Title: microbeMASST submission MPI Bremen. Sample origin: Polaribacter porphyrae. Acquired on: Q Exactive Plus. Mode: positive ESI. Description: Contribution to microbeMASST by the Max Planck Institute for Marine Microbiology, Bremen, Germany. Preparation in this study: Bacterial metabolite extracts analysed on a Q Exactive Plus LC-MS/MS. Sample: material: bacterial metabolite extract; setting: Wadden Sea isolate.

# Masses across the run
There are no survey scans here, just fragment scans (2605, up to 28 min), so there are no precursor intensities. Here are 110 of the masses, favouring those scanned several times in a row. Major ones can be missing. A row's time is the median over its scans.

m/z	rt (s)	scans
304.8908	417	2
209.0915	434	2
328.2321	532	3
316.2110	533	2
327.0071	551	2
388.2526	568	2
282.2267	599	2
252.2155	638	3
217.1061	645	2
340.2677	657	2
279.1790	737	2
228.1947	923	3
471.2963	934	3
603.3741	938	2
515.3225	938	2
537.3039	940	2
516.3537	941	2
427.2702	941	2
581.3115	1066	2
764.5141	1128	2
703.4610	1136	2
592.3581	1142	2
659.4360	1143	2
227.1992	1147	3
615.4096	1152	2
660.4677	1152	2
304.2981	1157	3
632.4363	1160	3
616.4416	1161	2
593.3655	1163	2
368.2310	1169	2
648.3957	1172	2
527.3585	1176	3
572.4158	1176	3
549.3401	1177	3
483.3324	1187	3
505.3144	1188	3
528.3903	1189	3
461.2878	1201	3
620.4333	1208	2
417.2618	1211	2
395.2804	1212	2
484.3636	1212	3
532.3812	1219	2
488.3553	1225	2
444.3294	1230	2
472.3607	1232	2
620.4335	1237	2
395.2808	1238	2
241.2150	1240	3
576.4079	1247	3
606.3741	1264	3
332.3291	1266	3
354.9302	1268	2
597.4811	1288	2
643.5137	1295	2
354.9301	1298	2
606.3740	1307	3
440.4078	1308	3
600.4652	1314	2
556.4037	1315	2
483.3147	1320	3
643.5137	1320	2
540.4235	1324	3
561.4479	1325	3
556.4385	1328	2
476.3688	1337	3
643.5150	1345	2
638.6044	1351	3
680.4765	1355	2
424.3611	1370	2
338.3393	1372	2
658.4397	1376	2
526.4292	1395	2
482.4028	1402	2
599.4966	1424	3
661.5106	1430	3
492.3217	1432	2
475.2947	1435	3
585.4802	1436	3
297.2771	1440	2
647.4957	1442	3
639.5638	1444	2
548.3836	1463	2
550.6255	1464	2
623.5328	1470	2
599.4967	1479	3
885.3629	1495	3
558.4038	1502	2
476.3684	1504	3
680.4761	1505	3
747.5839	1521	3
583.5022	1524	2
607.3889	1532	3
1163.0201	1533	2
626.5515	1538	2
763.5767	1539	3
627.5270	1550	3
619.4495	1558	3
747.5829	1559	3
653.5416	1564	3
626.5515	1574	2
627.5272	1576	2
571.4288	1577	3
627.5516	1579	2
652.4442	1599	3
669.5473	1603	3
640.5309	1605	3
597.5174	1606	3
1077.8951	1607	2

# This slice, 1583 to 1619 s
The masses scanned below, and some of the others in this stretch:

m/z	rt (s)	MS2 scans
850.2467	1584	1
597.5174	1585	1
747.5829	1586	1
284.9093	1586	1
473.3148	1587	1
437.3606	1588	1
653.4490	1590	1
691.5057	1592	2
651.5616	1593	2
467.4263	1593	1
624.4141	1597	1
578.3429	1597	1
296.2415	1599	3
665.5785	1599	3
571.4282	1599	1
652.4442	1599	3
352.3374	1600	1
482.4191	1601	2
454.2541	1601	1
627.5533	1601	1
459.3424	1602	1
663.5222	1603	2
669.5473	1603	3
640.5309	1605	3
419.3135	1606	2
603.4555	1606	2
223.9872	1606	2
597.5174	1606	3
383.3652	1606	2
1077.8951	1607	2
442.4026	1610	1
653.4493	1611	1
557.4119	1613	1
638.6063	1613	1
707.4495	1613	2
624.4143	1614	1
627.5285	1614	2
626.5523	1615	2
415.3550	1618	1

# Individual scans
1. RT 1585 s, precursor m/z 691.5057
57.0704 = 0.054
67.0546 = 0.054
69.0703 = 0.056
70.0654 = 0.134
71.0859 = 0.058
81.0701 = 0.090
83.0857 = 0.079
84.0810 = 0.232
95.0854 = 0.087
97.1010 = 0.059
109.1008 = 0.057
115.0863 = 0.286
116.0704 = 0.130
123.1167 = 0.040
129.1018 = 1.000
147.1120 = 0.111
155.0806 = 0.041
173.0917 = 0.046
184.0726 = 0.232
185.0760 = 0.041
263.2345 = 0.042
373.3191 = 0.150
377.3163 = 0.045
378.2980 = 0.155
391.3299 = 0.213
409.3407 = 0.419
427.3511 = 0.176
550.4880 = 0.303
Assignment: Best ion formula, uncertain: C37H73NO8P+. What was isolated is the M+1 isotope of that ion.

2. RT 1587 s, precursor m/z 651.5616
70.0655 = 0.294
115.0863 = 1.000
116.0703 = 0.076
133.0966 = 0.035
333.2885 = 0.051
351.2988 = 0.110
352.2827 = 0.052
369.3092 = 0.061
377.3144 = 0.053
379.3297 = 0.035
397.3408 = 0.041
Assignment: Tentatively CCCCCCCCC=CCCCCCCCCCCCC(=O)OC(CCCCC)CCCCCC(=O)NC(CCCN)C(=O)O or a related isomer (C39H74N2O5, [M+H]+). Estimated probability 0.52. Class: Carboxylic acids and derivatives.
Peaks: 70.0655: C4H8N+; 115.0863: C5H11N2O+; 116.0703: C5H10NO2+; 333.2885: C21H37N2O+; 351.2988: C21H39N2O2+; 369.3092: C21H41N2O3+; 377.3144: C23H41N2O2+; 397.3408: C23H45N2O3+

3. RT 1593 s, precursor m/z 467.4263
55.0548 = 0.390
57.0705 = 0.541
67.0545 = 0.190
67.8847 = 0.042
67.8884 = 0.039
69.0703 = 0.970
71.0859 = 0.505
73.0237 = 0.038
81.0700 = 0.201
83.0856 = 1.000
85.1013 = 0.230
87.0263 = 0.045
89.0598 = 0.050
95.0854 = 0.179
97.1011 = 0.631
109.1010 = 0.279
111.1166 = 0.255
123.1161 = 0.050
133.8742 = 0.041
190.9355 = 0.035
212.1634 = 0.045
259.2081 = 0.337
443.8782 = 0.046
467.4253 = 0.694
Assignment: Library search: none. Formula candidates: C30H59OS+, score 0.23. Small ions: 123.1161 C9H15+, 111.1166 C8H15+, 109.1010 C8H13+, 97.1011 C7H13+, 95.0854 C7H11+, 85.1013 C6H13+, 83.0856 C6H11+, 81.0700 C6H9+, 71.0859 C5H11+, 69.0703 C5H9+, 67.0545 C5H7+.

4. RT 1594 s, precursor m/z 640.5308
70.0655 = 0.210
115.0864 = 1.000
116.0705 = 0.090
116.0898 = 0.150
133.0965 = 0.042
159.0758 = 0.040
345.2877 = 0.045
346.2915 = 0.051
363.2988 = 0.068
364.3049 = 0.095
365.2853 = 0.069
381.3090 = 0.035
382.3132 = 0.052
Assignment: Ion C37H71N2O6+, likely [M+H]+ of C37H70N2O6; structure open. What was isolated is the M+1 isotope of that ion. Estimated probability 0.85.

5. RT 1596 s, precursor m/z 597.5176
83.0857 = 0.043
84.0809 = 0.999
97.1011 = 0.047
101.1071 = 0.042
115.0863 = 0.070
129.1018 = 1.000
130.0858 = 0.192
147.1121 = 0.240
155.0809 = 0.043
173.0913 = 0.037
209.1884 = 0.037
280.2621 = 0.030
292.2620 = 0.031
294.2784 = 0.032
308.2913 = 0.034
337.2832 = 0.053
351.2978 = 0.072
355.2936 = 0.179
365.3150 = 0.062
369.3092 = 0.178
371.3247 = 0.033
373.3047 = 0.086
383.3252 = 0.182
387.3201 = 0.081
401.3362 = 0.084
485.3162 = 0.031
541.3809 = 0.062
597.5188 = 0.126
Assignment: Ion C35H69N2O5+, likely [M+H]+ of C35H68N2O5; structure open. Estimated probability 0.98. Class: Carboxylic acids and derivatives.
Peaks: 83.0857: C6H11+; 84.0809: C5H10N+; 97.1011: C7H13+; 101.1071: C5H13N2+; 115.0863: C5H11N2O+; 129.1018: C6H13N2O+; 130.0858: C6H12NO2+; 147.1121: C6H15N2O2+; 155.0809: C7H11N2O2+; 337.2832: C20H37N2O2+; 355.2936: C20H39N2O3+; 365.3150: C22H41N2O2+; 369.3092: C21H41N2O3+; 373.3047: C20H41N2O4+; 383.3252: C22H43N2O3+; 387.3201: C21H43N2O4+; 401.3362: C22H45N2O4+; 597.5188: precursor

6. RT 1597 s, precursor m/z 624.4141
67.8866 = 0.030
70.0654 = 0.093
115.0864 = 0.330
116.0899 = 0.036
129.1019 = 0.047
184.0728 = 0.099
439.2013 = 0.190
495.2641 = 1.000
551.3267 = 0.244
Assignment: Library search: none. Formula: undetermined. Small ions: 115.0864 C5H11N2O+, 70.0654 C4H8N+.

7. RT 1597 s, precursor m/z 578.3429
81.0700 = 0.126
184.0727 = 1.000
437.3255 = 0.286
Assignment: Composition C28H53NO9P+; not identified further. Estimated probability 0.96. Class: Glycerophospholipids.
Peaks: 81.0700: C6H9+; 184.0727: C5H15NO4P+; 437.3255: C26H45O5+

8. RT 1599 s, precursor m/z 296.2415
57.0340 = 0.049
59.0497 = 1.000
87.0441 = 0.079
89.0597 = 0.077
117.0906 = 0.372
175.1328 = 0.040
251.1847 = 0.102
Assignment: Ion C14H34NO5+, likely [M+NH4]+ of C14H30O5; structure open. Estimated probability 0.71.
Peaks: 57.0340: C3H5O+; 59.0497: C3H7O+; 87.0441: C4H7O2+; 89.0597: C4H9O2+; 117.0906: C6H13O2+; 251.1847: C12H27O5+
Ranked candidates for C14H30O5 [M+NH4]+: CCOCC(C)OCC(C)OCC(C)OCC(C)O: 0.27; 2-[2-[2-(2-ethoxypropoxy)propoxy]propoxy]propan-1-ol, CCOC(C)COC(C)COC(C)COC(C)CO: 0.08; CCOCCCOCCCOCCCOCCCO (in silico): 0.03; not listed: 0.62

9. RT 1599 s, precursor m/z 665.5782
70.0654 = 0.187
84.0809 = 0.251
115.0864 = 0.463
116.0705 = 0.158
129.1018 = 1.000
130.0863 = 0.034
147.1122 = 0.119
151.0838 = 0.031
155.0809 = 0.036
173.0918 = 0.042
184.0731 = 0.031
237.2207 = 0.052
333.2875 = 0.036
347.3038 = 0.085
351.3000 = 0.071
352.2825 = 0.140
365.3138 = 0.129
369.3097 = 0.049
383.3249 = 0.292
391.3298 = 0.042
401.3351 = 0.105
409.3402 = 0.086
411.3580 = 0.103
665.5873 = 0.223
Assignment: Ion C40H77N2O5+, likely [M+H]+ of C40H76N2O5; structure open. Estimated probability 0.96. Class: Carboxylic acids and derivatives.
Peaks: 70.0654: C4H8N+; 84.0809: C5H10N+; 115.0864: C5H11N2O+; 116.0705: C5H10NO2+; 129.1018: C6H13N2O+; 147.1122: C6H15N2O2+; 173.0918: C7H13N2O3+; 237.2207: C16H29O+; 347.3038: C22H39N2O+; 351.3000: C21H39N2O2+; 369.3097: C21H41N2O3+; 383.3249: C22H43N2O3+; 391.3298: C24H43N2O2+; 411.3580: C24H47N2O3+; 665.5873: precursor
Ranked candidates for C40H76N2O5 [M+H]+: CCCCCCCCC=CCCCCCCCC(=O)OC(CCCCCCCC)CCCCCCCC(=O)NC(CCCN)C(=O)O: 0.07; CCCCCCCCCCCCCC(CC(=O)NC(CCCN)C(=O)O)OC(=O)CCCCCCCCCC1CC1CCCCCC: 0.06; CCCCCCCCC=CCCCCCCCC(=O)OC(CCCCCCCCCCCCCC)CC(=O)NC(CCCN)C(=O)O (in silico): 0.06; not listed: 0.81

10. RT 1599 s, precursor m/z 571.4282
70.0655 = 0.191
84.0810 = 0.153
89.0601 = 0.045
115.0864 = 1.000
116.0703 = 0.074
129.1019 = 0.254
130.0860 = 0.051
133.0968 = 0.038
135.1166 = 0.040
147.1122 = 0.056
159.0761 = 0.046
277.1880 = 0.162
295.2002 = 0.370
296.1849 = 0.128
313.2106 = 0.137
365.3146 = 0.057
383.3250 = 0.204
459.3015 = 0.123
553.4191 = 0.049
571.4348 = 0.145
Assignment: Ion C31H59N2O7+, likely [M+H]+ of C31H58N2O7; structure open. Estimated probability 0.91. Class: Carboxylic acids and derivatives.
Peaks: 70.0655: C4H8N+; 84.0810: C5H10N+; 115.0864: C5H11N2O+; 116.0703: C5H10NO2+; 129.1019: C6H13N2O+; 130.0860: C6H12NO2+; 135.1166: C10H15+; 147.1122: C6H15N2O2+; 159.0761: C6H11N2O3+; 295.2002: C16H27N2O3+; 296.1849: C16H26NO4+; 313.2106: C16H29N2O4+; 365.3146: C22H41N2O2+; 383.3250: C22H43N2O3+; 553.4191: C31H57N2O6+; 571.4348: precursor

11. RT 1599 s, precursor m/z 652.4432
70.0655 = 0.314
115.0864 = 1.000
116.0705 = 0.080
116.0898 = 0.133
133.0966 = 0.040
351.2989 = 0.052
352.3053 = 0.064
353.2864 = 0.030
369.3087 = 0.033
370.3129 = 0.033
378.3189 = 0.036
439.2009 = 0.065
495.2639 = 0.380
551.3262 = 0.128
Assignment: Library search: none. Formula: undetermined. Small ions: 116.0705 C5H10NO2+, 115.0864 C5H11N2O+, 70.0655 C4H8N+. Commonly read as 70.0655 (proline immonium), though other structures fit.

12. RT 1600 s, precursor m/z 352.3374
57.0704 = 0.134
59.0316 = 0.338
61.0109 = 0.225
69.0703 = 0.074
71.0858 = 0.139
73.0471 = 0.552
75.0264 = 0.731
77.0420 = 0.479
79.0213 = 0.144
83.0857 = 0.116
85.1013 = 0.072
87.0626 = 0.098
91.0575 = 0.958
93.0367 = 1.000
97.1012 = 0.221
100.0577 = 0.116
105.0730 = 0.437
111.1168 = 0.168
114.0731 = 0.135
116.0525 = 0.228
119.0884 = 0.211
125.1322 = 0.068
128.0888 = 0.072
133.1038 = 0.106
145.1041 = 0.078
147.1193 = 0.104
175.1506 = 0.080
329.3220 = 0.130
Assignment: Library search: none. Formula: undetermined. Small ions: 125.1322 C9H17+, 111.1168 C8H15+, 97.1012 C7H13+, 85.1013 C6H13+, 83.0857 C6H11+, 71.0858 C5H11+, 69.0703 C5H9+.

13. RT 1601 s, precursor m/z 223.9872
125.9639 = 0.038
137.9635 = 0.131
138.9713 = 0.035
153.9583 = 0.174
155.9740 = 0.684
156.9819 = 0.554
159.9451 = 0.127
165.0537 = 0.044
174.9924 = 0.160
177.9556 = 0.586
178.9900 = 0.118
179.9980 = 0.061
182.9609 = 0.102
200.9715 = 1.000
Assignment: Likely inorganic or metal-containing ion. Estimated probability 0.80.

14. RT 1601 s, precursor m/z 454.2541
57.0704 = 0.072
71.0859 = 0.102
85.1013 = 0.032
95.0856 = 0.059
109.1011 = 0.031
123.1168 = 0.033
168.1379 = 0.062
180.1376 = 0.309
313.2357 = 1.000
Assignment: Ion C20H41NO8P+, likely [M+H]+ of C20H40NO8P; structure open. Estimated probability 0.98. Class: Glycerophospholipids.
Peaks: 57.0704: C4H9+; 71.0859: C5H11+; 95.0856: C7H11+; 168.1379: C10H18NO+; 180.1376: C11H18NO+; 313.2357: C18H33O4+
Ranked candidates for C20H40NO8P [M+H]+: CCCCCCCCCCCCCC(=O)OCC(COP(=O)(O)OCCN)OC=O (in silico): 0.14; not listed: 0.86

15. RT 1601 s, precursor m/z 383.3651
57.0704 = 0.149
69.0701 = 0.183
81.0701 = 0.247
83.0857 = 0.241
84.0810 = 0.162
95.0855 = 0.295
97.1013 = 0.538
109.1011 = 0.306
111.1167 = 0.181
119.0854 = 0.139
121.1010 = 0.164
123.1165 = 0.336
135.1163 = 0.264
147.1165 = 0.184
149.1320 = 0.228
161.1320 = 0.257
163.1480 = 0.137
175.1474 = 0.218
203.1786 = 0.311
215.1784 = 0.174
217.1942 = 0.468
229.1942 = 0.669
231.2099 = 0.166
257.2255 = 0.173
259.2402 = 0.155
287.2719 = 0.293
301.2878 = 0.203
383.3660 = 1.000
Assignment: The ion is best explained as C28H47+.
Peaks: 57.0704: C4H9+; 69.0701: C5H9+; 81.0701: C6H9+; 83.0857: C6H11+; 95.0855: C7H11+; 97.1013: C7H13+; 109.1011: C8H13+; 111.1167: C8H15+; 119.0854: C9H11+; 121.1010: C9H13+; 123.1165: C9H15+; 135.1163: C10H15+; 147.1165: C11H15+; 149.1320: C11H17+; 161.1320: C12H17+; 163.1480: C12H19+; 175.1474: C13H19+; 203.1786: C15H23+; 215.1784: C16H23+; 217.1942: C16H25+; 229.1942: C17H25+; 231.2099: C17H27+; 257.2255: C19H29+; 287.2719: C21H35+; 301.2878: C22H37+; 383.3660: precursor

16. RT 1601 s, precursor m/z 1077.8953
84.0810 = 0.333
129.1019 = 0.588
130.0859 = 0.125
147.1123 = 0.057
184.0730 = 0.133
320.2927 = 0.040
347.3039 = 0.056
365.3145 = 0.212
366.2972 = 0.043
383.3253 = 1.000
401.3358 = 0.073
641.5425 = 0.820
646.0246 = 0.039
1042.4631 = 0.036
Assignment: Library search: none. Formula: undetermined. Small ions: 147.1123 C6H15N2O2+, 130.0859 C6H12NO2+, 129.1019 C6H13N2O+, 84.0810 C5H10N+. Commonly read as 84.0810 (lysine or pipecolate immonium), though other structures fit.

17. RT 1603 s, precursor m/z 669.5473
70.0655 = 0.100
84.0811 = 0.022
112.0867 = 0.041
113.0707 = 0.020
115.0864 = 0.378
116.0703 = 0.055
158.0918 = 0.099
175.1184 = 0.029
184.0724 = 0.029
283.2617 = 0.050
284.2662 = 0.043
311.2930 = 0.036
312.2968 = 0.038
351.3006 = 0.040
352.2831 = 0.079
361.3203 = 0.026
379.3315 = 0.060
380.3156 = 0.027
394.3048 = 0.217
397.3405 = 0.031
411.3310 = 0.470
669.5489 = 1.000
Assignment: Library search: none. Formula: undetermined. Small ions: 158.0918 C6H12N3O2+, 116.0703 C5H10NO2+, 115.0864 C5H11N2O+, 112.0867 C5H10N3+, 70.0655 C4H8N+. Commonly read as 70.0655 (proline immonium), though other structures fit.

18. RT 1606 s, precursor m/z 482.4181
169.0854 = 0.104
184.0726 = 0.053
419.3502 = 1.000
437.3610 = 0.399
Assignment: Formula only (level 4): ion C29H56NO4+; adduct uncertain.
Peaks: 169.0854: C9H13O3+; 419.3502: C27H47O3+; 437.3610: C27H49O4+

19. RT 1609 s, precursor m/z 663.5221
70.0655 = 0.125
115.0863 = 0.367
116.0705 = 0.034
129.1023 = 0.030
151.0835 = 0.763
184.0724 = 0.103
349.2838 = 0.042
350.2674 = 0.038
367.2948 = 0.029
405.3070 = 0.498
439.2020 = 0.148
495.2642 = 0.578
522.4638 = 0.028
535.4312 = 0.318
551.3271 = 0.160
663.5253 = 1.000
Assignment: Best ion formula, uncertain: C37H72N2NaO6+. This ion alone may not settle the call. Estimated probability 0.50.
Peaks: 70.0655: C4H8N+; 115.0863: C5H11N2O+; 116.0705: C5H10NO2+; 151.0835: C6H12N2NaO+; 349.2838: C21H37N2O2+; 350.2674: C21H36NO3+; 405.3070: C22H42N2NaO3+; 535.4312: C31H60NaO5+; 663.5253: precursor

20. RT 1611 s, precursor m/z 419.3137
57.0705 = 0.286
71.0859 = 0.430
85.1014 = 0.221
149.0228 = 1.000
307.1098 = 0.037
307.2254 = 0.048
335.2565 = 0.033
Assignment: C26H43O4+ fits the precursor's mass; [M+H]+ of C26H42O4. Structure not assigned.
Peaks: 57.0705: C4H9+; 71.0859: C5H11+; 85.1014: C6H13+; 149.0228: C8H5O3+; 307.2254: C19H31O3+

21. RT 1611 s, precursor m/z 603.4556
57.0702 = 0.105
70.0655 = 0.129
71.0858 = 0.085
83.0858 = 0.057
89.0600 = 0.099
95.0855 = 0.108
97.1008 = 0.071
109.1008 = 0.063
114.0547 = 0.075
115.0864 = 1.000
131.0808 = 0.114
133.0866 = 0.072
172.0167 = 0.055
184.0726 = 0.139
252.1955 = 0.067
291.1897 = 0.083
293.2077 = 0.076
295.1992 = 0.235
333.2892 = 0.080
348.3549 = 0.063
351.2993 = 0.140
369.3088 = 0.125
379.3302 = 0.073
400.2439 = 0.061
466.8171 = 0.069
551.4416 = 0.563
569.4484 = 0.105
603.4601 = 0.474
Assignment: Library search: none. Formula: undetermined. Small ions: 131.0808 C5H11N2O2+, 115.0864 C5H11N2O+, 114.0547 C5H8NO2+, 109.1008 C8H13+, 97.1008 C7H13+, 95.0855 C7H11+, 89.0600 C4H9O2+, 83.0858 C6H11+, 71.0858 C5H11+, 57.0702 C4H9+.

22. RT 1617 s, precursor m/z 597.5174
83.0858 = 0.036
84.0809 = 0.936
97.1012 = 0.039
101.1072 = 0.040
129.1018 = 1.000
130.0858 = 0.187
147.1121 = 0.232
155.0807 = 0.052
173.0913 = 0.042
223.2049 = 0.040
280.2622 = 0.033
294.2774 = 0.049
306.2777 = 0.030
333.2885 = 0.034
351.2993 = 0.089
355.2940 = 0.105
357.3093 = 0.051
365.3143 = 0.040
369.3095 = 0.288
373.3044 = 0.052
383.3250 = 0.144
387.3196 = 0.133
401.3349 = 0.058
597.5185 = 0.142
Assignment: Ion C35H69N2O5+, likely [M+H]+ of C35H68N2O5; structure open. Estimated probability 0.99. Class: Carboxylic acids and derivatives.
Peaks: 84.0809: C5H10N+; 101.1072: C5H13N2+; 129.1018: C6H13N2O+; 130.0858: C6H12NO2+; 147.1121: C6H15N2O2+; 155.0807: C7H11N2O2+; 173.0913: C7H13N2O3+; 351.2993: C21H39N2O2+; 355.2940: C20H39N2O3+; 357.3093: C20H41N2O3+; 365.3143: C22H41N2O2+; 369.3095: C21H41N2O3+; 373.3044: C20H41N2O4+; 383.3250: C22H43N2O3+; 597.5185: precursor

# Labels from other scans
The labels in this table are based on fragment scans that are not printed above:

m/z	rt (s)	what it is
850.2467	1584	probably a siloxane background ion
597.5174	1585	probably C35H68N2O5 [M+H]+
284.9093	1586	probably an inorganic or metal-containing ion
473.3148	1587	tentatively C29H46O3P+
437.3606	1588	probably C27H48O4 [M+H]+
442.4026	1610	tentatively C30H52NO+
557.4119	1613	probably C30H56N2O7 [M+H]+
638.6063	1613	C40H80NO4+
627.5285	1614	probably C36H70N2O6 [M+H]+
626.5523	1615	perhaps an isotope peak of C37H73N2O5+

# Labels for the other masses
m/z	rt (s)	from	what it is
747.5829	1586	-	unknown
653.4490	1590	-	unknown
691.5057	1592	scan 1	perhaps an isotope peak of C37H73NO8P+
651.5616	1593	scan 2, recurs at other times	tentatively CCCCCCCCC=CCCCCCCCCCCCC(=O)OC(CCCCC)CCCCCC(=O)NC(CCCN)C(=O)O or an isomer, C39H74N2O5 [M+H]+ (perhaps background, or a peak's tail)
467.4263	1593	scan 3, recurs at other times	unknown (perhaps background, or a peak's tail)
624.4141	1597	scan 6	unknown
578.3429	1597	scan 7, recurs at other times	C28H53NO9P+ (perhaps background, or a peak's tail)
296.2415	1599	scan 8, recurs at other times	probably C14H30O5 [M+NH4]+ (perhaps background, or a peak's tail)
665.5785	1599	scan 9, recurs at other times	probably C40H76N2O5 [M+H]+ (perhaps background, or a peak's tail)
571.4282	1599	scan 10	probably C31H58N2O7 [M+H]+
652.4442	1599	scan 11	unknown
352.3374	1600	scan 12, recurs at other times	unknown (perhaps background, or a peak's tail)
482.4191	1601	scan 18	C29H56NO4+
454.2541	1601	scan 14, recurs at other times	probably C20H40NO8P [M+H]+ (perhaps background, or a peak's tail)
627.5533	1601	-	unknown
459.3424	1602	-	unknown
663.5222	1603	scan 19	tentatively C37H72N2NaO6+
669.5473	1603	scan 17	unknown
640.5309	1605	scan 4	perhaps an isotope peak of C37H71N2O6+
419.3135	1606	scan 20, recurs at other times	probably C26H42O4 [M+H]+ (perhaps background, or a peak's tail)
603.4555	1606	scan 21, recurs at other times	unknown (perhaps background, or a peak's tail)
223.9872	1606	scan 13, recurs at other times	probably an inorganic or metal-containing ion (perhaps background, or a peak's tail)
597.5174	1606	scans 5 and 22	probably C35H68N2O5 [M+H]+
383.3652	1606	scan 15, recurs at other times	C28H47+ (perhaps background, or a peak's tail)
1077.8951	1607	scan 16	unknown
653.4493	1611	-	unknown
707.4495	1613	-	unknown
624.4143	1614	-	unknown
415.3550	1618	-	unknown